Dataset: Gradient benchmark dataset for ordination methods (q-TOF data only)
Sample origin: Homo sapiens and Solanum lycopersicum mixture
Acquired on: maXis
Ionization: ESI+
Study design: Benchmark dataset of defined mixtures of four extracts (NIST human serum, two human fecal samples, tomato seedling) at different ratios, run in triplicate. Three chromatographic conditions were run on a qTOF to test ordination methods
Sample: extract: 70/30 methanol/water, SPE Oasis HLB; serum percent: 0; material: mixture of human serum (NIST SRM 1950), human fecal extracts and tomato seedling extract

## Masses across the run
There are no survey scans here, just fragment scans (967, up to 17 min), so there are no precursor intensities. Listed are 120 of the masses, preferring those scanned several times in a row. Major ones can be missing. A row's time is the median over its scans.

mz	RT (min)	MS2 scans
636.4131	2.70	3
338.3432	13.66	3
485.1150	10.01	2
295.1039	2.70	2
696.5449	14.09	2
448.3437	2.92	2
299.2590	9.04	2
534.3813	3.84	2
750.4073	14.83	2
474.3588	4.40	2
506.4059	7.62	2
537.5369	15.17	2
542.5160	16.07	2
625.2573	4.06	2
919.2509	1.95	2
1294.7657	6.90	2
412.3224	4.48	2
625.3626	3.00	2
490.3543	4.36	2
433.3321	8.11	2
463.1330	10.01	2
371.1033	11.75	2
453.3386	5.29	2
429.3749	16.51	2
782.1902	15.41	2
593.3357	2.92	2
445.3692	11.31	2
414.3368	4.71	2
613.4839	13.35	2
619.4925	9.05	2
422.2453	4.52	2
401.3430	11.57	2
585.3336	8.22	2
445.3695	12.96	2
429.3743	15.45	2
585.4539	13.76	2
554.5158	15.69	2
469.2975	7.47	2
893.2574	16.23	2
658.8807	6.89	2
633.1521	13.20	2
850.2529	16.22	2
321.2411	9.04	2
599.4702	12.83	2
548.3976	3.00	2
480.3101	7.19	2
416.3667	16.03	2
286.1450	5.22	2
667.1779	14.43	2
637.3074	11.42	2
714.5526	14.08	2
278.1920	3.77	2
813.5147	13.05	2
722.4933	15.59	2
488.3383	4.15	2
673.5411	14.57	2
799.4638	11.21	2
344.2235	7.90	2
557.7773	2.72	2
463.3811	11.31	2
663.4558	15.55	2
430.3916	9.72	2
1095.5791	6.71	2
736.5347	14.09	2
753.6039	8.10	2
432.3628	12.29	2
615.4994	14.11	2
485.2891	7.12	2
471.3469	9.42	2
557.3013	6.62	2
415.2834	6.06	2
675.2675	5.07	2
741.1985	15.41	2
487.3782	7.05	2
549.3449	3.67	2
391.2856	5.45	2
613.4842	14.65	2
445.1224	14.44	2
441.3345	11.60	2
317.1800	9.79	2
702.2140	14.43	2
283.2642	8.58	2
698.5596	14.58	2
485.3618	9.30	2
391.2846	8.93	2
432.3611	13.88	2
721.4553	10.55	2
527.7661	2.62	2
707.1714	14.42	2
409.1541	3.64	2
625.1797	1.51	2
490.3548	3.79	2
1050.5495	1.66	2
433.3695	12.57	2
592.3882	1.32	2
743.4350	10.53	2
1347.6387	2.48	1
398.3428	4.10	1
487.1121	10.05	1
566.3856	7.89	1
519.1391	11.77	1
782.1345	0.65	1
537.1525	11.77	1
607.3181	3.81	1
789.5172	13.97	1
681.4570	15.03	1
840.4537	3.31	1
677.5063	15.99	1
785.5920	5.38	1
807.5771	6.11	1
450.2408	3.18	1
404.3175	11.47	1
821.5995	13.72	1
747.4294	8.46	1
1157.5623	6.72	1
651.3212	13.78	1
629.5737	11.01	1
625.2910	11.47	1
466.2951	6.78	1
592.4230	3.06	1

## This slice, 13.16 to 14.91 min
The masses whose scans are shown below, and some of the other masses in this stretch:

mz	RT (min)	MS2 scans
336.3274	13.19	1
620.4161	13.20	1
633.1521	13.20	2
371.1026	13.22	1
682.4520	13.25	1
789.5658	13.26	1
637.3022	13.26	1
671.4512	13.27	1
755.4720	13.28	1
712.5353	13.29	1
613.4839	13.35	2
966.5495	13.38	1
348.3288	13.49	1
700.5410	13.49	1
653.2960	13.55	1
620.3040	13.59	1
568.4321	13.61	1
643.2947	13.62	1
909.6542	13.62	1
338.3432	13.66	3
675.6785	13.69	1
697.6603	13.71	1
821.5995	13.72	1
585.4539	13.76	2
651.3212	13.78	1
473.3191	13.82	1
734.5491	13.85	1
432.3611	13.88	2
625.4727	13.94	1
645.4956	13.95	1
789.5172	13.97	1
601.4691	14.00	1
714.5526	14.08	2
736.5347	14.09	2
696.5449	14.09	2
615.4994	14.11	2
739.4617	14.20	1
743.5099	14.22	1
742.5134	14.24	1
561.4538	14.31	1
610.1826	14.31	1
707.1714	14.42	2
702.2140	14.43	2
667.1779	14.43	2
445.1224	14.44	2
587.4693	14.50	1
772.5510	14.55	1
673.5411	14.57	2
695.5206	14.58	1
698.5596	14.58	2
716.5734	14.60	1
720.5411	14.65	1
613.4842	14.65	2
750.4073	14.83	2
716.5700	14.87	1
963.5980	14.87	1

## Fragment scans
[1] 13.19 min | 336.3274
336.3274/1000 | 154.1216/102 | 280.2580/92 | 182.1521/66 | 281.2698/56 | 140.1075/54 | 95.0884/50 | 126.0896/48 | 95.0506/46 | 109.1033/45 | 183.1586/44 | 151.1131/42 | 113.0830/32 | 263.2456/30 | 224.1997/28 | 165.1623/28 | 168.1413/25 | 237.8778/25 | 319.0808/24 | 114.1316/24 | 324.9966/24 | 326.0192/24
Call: Ion formula probably C22H42NO+.

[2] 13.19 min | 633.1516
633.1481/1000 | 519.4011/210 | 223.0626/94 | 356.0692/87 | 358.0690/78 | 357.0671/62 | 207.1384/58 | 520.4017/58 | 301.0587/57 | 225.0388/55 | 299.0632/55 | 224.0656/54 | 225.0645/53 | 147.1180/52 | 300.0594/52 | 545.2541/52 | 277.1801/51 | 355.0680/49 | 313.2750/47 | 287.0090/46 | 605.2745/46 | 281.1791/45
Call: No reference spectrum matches. Formula: undetermined.

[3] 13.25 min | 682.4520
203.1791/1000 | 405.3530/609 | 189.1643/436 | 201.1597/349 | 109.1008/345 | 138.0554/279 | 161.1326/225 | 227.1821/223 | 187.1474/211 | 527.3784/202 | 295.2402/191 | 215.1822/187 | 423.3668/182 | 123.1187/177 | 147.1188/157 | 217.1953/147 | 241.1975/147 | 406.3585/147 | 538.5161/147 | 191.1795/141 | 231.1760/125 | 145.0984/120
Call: Tentatively 7-Epizucchini factor A, CC1(COC(=O)c2ccccc2)CCC2(C)CCC3(C)C4=C(CCC3(C)C2C1)C1(C)CCC(OC(=O)c2ccc(N)cc2)C(C)(C)C1CC4O or a related isomer (C44H59NO5, [M+H]+). Estimated probability 0.51.
Candidates for C44H59NO5 [M+H]+, with the chance of each:
28% 7-Epizucchini factor A, CC1(COC(=O)c2ccccc2)CCC2(C)CCC3(C)C4=C(CCC3(C)C2C1)C1(C)CCC(OC(=O)c2ccc(N)cc2)C(C)(C)C1CC4O
72% none of these
Peak assignments:
527.3784 = C36H49NO2+•
405.3530 = C30H45+
217.1953 = C16H25+
203.1791 = C15H23+
191.1795 = C14H23+
189.1643 = C14H21+
187.1474 = C14H19+
161.1326 = C12H17+
138.0554 = C7H8NO2+
109.1008 = C8H13+

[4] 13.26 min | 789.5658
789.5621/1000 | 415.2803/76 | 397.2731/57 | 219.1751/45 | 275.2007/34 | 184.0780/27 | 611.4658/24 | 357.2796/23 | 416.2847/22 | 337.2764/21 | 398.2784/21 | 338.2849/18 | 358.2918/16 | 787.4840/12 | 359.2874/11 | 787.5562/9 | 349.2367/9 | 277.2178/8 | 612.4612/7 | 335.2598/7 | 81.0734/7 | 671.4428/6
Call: Likely formula C48H78O7 ([M+Na]+, ion C48H78NaO7+). This scan alone may not settle the call. Estimated probability 0.74.
Candidates for C48H78O7 [M+Na]+, with the chance of each:
21% CC(CCC(=O)O)C1CCC2C3C(O)CC4CC(OC(=O)CCC(C)C5CCC6C7CCC8CC(O)CCC8(C)C7CC(O)C56C)CCC4(C)C3CCC12C
9% CC(CCC(=O)OC1CCC2(C)C(C1)CC(O)C1C2CCC2(C)C(C(C)CCC(=O)O)CCC12)C1CCC2C3C(O)CC4CC(O)CCC4(C)C3CCC12C
5% CC(CCC(=O)OC1CC2CC(O)CCC2(C)C2CCC3(C)C(C(C)CCC(=O)O)CCC3C12)C1CCC2C3C(O)CC4CC(O)CCC4(C)C3CCC12C
3% CC(CCC(=O)OC(=O)CCC(C)C1CCC2C3C(O)CC4CC(O)CCC4(C)C3CCC12C)C1CCC2C3C(O)CC4CC(O)CCC4(C)C3CCC12C
3% CC(CCC(=O)OC1CCC2(C)C(CCC3C2CC(O)C2(C)C(C(C)CCC(=O)O)CCC32)C1)C1CCC2C3CCC4CC(O)CCC4(C)C3CC(O)C12C
59% none of these
Peak assignments:
415.2803 = C24H40NaO4+
357.2796 = C24H37O2+
335.2598 = C21H35O3+
275.2007 = C18H27O2+
219.1751 = C15H23O+

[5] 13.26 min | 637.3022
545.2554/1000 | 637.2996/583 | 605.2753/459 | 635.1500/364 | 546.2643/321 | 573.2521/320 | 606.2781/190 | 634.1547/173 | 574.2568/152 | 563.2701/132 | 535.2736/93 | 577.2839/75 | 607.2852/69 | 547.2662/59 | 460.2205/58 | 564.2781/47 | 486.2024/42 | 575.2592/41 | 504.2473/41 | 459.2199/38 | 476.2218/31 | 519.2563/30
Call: Likely formula C37H40N4O6 ([M+H]+, ion C37H41N4O6+). Estimated probability 0.95.
Candidates for C37H40N4O6 [M+H]+, with the chance of each:
33% C=Cc1c(C)c2cc3[nH]c(cc4nc(c(CC(=O)OC)c5nc(cc1[nH]2)C(C)=C5C(=O)OC)C(CCC(=O)OC)C4C)c(C)c3C=C
3% C=Cc1cc2cc3[nH]c(cc4nc(cc5nc(cc1[nH]2)C(C)=C5CCC(=O)OC)C(CCC(=O)OC)=C4C)c(C)c3CCC(=O)OC
64% none of these
Peak assignments:
637.2996 = C37H41N4O6+ precursor
605.2753 = C36H37N4O5+ (CH4O lost)
577.2839 = C35H37N4O4+ (C2H4O2 lost)
573.2521 = C35H33N4O4+
546.2643 = C36H36NO4+ (CH5N3O2 lost)
545.2554 = C34H33N4O3+ (C3H8O3 lost)
504.2473 = C29H34N3O5+ (C8H7NO lost)
486.2024 = C28H28N3O5+ (C9H13NO lost)

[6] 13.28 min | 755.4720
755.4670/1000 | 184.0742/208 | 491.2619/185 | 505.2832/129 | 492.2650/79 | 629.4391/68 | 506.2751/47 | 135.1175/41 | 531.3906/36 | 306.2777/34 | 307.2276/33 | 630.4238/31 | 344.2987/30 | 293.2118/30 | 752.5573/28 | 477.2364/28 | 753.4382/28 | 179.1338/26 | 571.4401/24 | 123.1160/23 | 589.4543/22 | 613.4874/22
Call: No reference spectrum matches. Formula: undetermined. Fragments with one fitting formula: 135.1175 C10H15+, 123.1160 C9H15+.

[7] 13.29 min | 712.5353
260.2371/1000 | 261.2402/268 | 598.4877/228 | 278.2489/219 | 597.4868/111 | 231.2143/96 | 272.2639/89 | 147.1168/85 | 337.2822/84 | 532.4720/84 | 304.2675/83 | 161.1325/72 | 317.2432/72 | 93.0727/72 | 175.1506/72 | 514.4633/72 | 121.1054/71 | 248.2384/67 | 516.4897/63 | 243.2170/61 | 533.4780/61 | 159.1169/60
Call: Tentatively the lipid HexCer 34:3;O3 (C40H73NO9, [M+H]+). This scan alone may not settle the call. Estimated probability 0.68.
Peak assignments:
597.4868 = C39H65O4+
533.4780 = C31H65O6+ (C9H9NO3 lost)
532.4720 = C34H62NO3+ (C6H12O6 lost)
514.4633 = C34H60NO2+ (C6H14O7 lost)
278.2489 = C18H32NO+
260.2371 = C18H30N+
248.2384 = C17H30N+
161.1325 = C12H17+
159.1169 = C12H15+
147.1168 = C11H15+

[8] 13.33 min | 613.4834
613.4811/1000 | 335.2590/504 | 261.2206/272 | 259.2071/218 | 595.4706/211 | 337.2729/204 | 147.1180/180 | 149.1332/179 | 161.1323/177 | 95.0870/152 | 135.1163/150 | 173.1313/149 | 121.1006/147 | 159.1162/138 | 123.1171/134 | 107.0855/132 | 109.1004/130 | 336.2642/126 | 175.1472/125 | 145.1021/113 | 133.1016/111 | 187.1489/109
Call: Likely formula C39H64O5 ([M+H]+, ion C39H65O5+). Estimated probability 0.93. Likely class: Glycerolipids.
Peak assignments:
613.4811 = C39H65O5+ precursor
595.4706 = C39H63O4+ (H2O lost)
337.2729 = C21H37O3+
335.2590 = C21H35O3+
261.2206 = C18H29O+
187.1489 = C14H19+
175.1472 = C13H19+
161.1323 = C12H17+
159.1162 = C12H15+
149.1332 = C11H17+
145.1021 = C11H13+
135.1163 = C10H15+
133.1016 = C10H13+
123.1171 = C9H15+
121.1006 = C9H13+
109.1004 = C8H13+
107.0855 = C8H11+

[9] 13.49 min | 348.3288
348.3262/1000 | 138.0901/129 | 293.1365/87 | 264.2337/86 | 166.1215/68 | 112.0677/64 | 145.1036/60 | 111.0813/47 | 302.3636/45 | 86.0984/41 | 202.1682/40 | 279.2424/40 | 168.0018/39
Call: Ion formula probably C23H42NO+. This scan alone may not settle the call.

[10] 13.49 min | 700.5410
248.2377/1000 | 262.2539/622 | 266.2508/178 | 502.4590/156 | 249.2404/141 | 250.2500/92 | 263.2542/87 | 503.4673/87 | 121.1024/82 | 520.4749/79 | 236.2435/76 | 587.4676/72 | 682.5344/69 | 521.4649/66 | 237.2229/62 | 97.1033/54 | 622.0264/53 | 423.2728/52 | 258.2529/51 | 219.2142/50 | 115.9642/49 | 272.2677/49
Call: Tentatively the lipid HexCer 33:2;O3 (C39H73NO9, [M+H]+). Estimated probability 0.58.
Peak assignments:
587.4676 = C37H63O5+
520.4749 = C33H62NO3+ (C6H12O6 lost)
503.4673 = C30H63O5+ (C9H11NO4 lost)
262.2539 = C18H32N+
248.2377 = C17H30N+

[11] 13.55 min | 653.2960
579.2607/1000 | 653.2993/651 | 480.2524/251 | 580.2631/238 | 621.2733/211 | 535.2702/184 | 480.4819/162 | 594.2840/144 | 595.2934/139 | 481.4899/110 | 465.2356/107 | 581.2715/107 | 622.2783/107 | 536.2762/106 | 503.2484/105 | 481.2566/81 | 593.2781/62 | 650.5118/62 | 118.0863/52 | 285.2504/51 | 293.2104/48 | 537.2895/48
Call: Likely formula C37H40N4O7 ([M+H]+, ion C37H41N4O7+). Estimated probability 0.72.
Peak assignments:
653.2993 = C37H41N4O7+ precursor
622.2783 = C36H38N4O6+•
621.2733 = C36H37N4O6+ (CH4O lost)
595.2934 = C35H39N4O5+ (C2H2O2 lost)
593.2781 = C35H37N4O5+ (C2H4O2 lost)
579.2607 = C34H35N4O5+ (C3H6O2 lost)
503.2484 = C25H35N4O7+ (C12H6 lost)
480.2524 = C32H34NO3+ (C5H7N3O4 lost)
465.2356 = C22H33N4O7+ (C15H8 lost)
293.2104 = C18H29O3+
118.0863 = C5H12NO2+

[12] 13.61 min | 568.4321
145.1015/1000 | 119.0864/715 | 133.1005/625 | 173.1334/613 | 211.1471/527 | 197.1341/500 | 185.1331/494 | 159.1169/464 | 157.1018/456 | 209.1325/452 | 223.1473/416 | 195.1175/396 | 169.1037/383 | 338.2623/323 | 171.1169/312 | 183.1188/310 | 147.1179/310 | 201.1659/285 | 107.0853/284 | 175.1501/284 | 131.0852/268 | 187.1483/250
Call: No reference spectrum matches. Formula: undetermined. Fragments with one fitting formula: 171.1169 C13H15+, 159.1169 C12H15+, 157.1018 C12H13+, 145.1015 C11H13+, 133.1005 C10H13+, 131.0852 C10H11+, 119.0864 C9H11+, 107.0853 C8H11+.

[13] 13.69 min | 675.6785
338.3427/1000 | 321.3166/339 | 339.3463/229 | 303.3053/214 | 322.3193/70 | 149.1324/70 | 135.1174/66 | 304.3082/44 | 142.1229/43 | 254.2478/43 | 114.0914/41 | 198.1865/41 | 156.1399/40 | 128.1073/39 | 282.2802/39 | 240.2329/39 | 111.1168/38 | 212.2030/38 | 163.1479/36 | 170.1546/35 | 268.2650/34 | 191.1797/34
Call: Ion formula C44H87N2O2+; adduct and structure open. Estimated probability 0.99.
Peak assignments:
338.3427 = C22H44NO+
321.3166 = C22H41O+
303.3053 = C22H39+
254.2478 = C16H32NO+
149.1324 = C11H17+
142.1229 = C8H16NO+
135.1174 = C10H15+
114.0914 = C6H12NO+

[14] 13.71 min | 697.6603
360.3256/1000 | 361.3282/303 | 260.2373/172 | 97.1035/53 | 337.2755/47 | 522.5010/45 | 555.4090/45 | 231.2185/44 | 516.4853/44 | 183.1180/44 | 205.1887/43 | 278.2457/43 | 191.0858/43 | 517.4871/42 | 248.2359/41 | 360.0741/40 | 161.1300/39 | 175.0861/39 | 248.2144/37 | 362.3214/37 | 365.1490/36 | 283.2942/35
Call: Ion formula C44H86N2NaO2+; adduct and structure open. Another ion of the same compound would help confirm this. Estimated probability 0.95.
Peak assignments:
522.5010 = C35H65NNa+ (C9H21NO2 lost)
278.2457 = C16H33NNaO+
260.2373 = C18H30N+
248.2359 = C15H31NNa+

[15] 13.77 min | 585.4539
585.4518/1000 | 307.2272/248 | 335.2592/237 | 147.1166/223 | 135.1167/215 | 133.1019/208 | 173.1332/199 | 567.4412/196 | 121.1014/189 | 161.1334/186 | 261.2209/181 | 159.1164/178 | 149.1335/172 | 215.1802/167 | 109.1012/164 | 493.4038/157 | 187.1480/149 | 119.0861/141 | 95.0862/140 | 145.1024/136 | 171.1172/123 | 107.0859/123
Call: Ion formula probably C37H61O5+.
Peak assignments:
585.4518 = C37H61O5+ precursor
567.4412 = C37H59O4+ (H2O lost)
493.4038 = C34H53O2+ (C3H8O3 lost)
335.2592 = C21H35O3+
307.2272 = C19H31O3+
261.2209 = C18H29O+
215.1802 = C16H23+
187.1480 = C14H19+
173.1332 = C13H17+
171.1172 = C13H15+
161.1334 = C12H17+
159.1164 = C12H15+
149.1335 = C11H17+
147.1166 = C11H15+
135.1167 = C10H15+
133.1019 = C10H13+
121.1014 = C9H13+
119.0861 = C9H11+
109.1012 = C8H13+
107.0859 = C8H11+
95.0862 = C7H11+

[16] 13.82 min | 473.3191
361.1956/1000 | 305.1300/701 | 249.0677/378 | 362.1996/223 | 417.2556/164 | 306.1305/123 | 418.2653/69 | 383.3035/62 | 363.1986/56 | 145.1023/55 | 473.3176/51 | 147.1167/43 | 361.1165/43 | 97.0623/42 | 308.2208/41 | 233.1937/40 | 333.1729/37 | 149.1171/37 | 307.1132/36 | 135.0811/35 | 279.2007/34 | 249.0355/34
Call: Likely formula C29H45O3P ([M+H]+, ion C29H46O3P+).

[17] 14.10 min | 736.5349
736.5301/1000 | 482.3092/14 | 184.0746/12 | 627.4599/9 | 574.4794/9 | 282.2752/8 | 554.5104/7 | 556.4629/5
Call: Level 3: PC O-34:6 | C42H74NO7P | [M+H]+. Sum composition; the individual chains are not resolved.

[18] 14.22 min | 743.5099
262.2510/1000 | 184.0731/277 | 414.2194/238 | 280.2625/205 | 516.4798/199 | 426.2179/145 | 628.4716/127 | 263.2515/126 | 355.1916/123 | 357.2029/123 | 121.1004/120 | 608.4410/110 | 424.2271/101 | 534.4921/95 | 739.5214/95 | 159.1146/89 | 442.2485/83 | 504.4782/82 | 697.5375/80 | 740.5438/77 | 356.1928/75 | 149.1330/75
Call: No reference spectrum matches. Formula: undetermined. Fragments with one fitting formula: 149.1330 C11H17+, 121.1004 C9H13+.

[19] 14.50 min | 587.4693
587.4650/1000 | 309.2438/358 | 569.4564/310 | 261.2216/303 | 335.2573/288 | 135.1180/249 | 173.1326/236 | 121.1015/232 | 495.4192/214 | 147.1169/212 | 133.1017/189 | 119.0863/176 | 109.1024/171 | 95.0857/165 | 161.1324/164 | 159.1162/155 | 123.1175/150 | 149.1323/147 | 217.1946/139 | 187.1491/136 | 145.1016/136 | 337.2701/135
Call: Ion formula C37H63O5+; adduct and structure open. Estimated probability 0.98.
Peak assignments:
587.4650 = C37H63O5+ precursor
569.4564 = C37H61O4+ (H2O lost)
495.4192 = C34H55O2+ (C3H8O3 lost)
335.2573 = C21H35O3+
309.2438 = C19H33O3+
261.2216 = C18H29O+
217.1946 = C16H25+
187.1491 = C14H19+
173.1326 = C13H17+
161.1324 = C12H17+
159.1162 = C12H15+
149.1323 = C11H17+
147.1169 = C11H15+
145.1016 = C11H13+
133.1017 = C10H13+
123.1175 = C9H15+
121.1015 = C9H13+
119.0863 = C9H11+
95.0857 = C7H11+

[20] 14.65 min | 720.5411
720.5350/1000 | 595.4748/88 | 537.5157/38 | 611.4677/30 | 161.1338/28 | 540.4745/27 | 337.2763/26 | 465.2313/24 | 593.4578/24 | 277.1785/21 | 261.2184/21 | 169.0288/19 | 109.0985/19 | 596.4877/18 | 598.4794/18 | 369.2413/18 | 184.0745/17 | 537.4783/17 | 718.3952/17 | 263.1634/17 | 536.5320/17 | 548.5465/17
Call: Probably HexCer 34:2;O2, C40H75NO8, as [M+Na]+. Another ion of the same compound would help confirm this. Estimated probability 0.83.
Peak assignments:
720.5350 = C40H75NNaO8+ precursor
598.4794 = C36H65NNaO4+ (C4H10O4 lost)
595.4748 = C39H63O4+
593.4578 = C39H61O4+
540.4745 = C34H63NNaO2+ (C6H12O6 lost)
536.5320 = C39H68+•
337.2763 = C24H35N+•
263.1634 = C16H23O3+
261.2184 = C16H30NaO+

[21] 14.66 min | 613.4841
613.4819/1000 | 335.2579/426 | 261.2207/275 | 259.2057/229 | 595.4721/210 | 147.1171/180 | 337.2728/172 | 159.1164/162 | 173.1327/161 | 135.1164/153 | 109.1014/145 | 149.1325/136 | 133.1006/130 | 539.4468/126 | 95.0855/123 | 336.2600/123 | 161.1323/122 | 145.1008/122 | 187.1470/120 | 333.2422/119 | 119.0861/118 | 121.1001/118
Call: Ion formula C39H65O5+; adduct and structure open. Estimated probability 1.00.
Peak assignments:
613.4819 = C39H65O5+ precursor
595.4721 = C39H63O4+ (H2O lost)
539.4468 = C36H59O3+ (C3H6O2 lost)
337.2728 = C21H37O3+
335.2579 = C21H35O3+
333.2422 = C21H33O3+
261.2207 = C18H29O+
259.2057 = C18H27O+
173.1327 = C13H17+
161.1323 = C12H17+
159.1164 = C12H15+
149.1325 = C11H17+
147.1171 = C11H15+
145.1008 = C11H13+
135.1164 = C10H15+
133.1006 = C10H13+
119.0861 = C9H11+
109.1014 = C8H13+
95.0855 = C7H11+

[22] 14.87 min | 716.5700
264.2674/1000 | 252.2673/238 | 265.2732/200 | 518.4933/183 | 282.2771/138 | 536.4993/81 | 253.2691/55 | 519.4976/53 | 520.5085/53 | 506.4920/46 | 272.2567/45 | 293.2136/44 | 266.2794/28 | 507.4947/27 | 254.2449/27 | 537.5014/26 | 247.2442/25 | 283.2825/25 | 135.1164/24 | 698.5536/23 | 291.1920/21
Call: Likely formula C40H77NO9 ([M+H]+, ion C40H78NO9+). Estimated probability 0.99. Likely class: Sphingolipids.
Peak assignments:
520.5085 = C34H66NO2+ (C6H12O7 lost)
518.4933 = C34H64NO2+ (C6H14O7 lost)
506.4920 = C33H64NO2+
264.2674 = C18H34N+
252.2673 = C17H34N+

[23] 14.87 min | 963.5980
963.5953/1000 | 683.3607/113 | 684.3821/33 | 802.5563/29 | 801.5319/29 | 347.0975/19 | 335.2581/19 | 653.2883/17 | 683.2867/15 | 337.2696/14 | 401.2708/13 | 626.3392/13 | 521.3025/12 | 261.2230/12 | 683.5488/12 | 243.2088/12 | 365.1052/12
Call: Ion formula probably C53H88O13P+.

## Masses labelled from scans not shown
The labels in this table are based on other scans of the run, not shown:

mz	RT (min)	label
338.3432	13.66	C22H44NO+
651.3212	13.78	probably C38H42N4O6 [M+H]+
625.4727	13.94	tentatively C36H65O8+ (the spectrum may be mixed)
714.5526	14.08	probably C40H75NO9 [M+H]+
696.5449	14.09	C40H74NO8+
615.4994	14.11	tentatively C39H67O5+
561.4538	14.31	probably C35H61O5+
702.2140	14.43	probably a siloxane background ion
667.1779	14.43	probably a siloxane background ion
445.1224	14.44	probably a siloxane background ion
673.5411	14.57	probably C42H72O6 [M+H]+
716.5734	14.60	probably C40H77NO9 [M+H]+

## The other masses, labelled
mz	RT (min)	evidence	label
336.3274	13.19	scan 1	tentatively C22H42NO+
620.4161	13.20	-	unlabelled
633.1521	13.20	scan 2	unlabelled
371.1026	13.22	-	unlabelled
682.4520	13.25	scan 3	tentatively 7-Epizucchini factor A or an isomer, C44H59NO5 [M+H]+
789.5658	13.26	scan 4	probably C48H78O7 [M+Na]+
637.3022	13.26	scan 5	probably C37H40N4O6 [M+H]+
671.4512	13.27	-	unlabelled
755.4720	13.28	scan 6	unlabelled
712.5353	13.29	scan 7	tentatively HexCer 34:3;O3, C40H73NO9 [M+H]+
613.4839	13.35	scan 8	probably C39H64O5 [M+H]+
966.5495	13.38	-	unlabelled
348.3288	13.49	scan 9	tentatively C23H42NO+
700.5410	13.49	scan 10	tentatively HexCer 33:2;O3, C39H73NO9 [M+H]+
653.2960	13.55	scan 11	probably C37H40N4O7 [M+H]+
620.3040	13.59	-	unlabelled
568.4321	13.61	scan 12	unlabelled
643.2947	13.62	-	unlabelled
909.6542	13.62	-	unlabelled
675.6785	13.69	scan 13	C44H87N2O2+
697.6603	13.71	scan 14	probably C44H86N2NaO2+
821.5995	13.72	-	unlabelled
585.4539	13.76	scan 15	tentatively C37H61O5+
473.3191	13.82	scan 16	probably C29H45O3P [M+H]+
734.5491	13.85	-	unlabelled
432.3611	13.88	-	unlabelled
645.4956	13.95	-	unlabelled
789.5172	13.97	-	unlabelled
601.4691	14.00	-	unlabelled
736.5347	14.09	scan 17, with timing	PC O-34:6, C42H74NO7P [M+H]+, though it may just be [M+Na]+ of the molecule that gives 714.5526 (C40H75NO9)
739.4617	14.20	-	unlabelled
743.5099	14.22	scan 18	unlabelled
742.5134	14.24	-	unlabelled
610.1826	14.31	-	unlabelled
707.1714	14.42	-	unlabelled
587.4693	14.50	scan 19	C37H63O5+
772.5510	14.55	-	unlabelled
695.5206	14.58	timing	probably [M+Na]+ of the molecule that gives 673.5411 (C42H72O6)
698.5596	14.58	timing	probably [M+H]+ of the molecule that gives 720.5411 (likely HexCer 34:2;O2)
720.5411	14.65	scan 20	likely HexCer 34:2;O2, C40H75NO8 [M+Na]+
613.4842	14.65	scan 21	C39H65O5+
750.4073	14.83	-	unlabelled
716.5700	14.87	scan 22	probably C40H77NO9 [M+H]+
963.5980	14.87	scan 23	tentatively C53H88O13P+

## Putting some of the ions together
- At 14.57 min, 2 masses probably come from one molecule, C42H72O6: 673.5411 [M+H]+ and 695.5206 [M+Na]+.
- At 14.65 min, 2 masses probably come from one molecule, likely HexCer 34:2;O2 (C40H75NO8): 720.5411 [M+Na]+ and 698.5596 [M+H]+.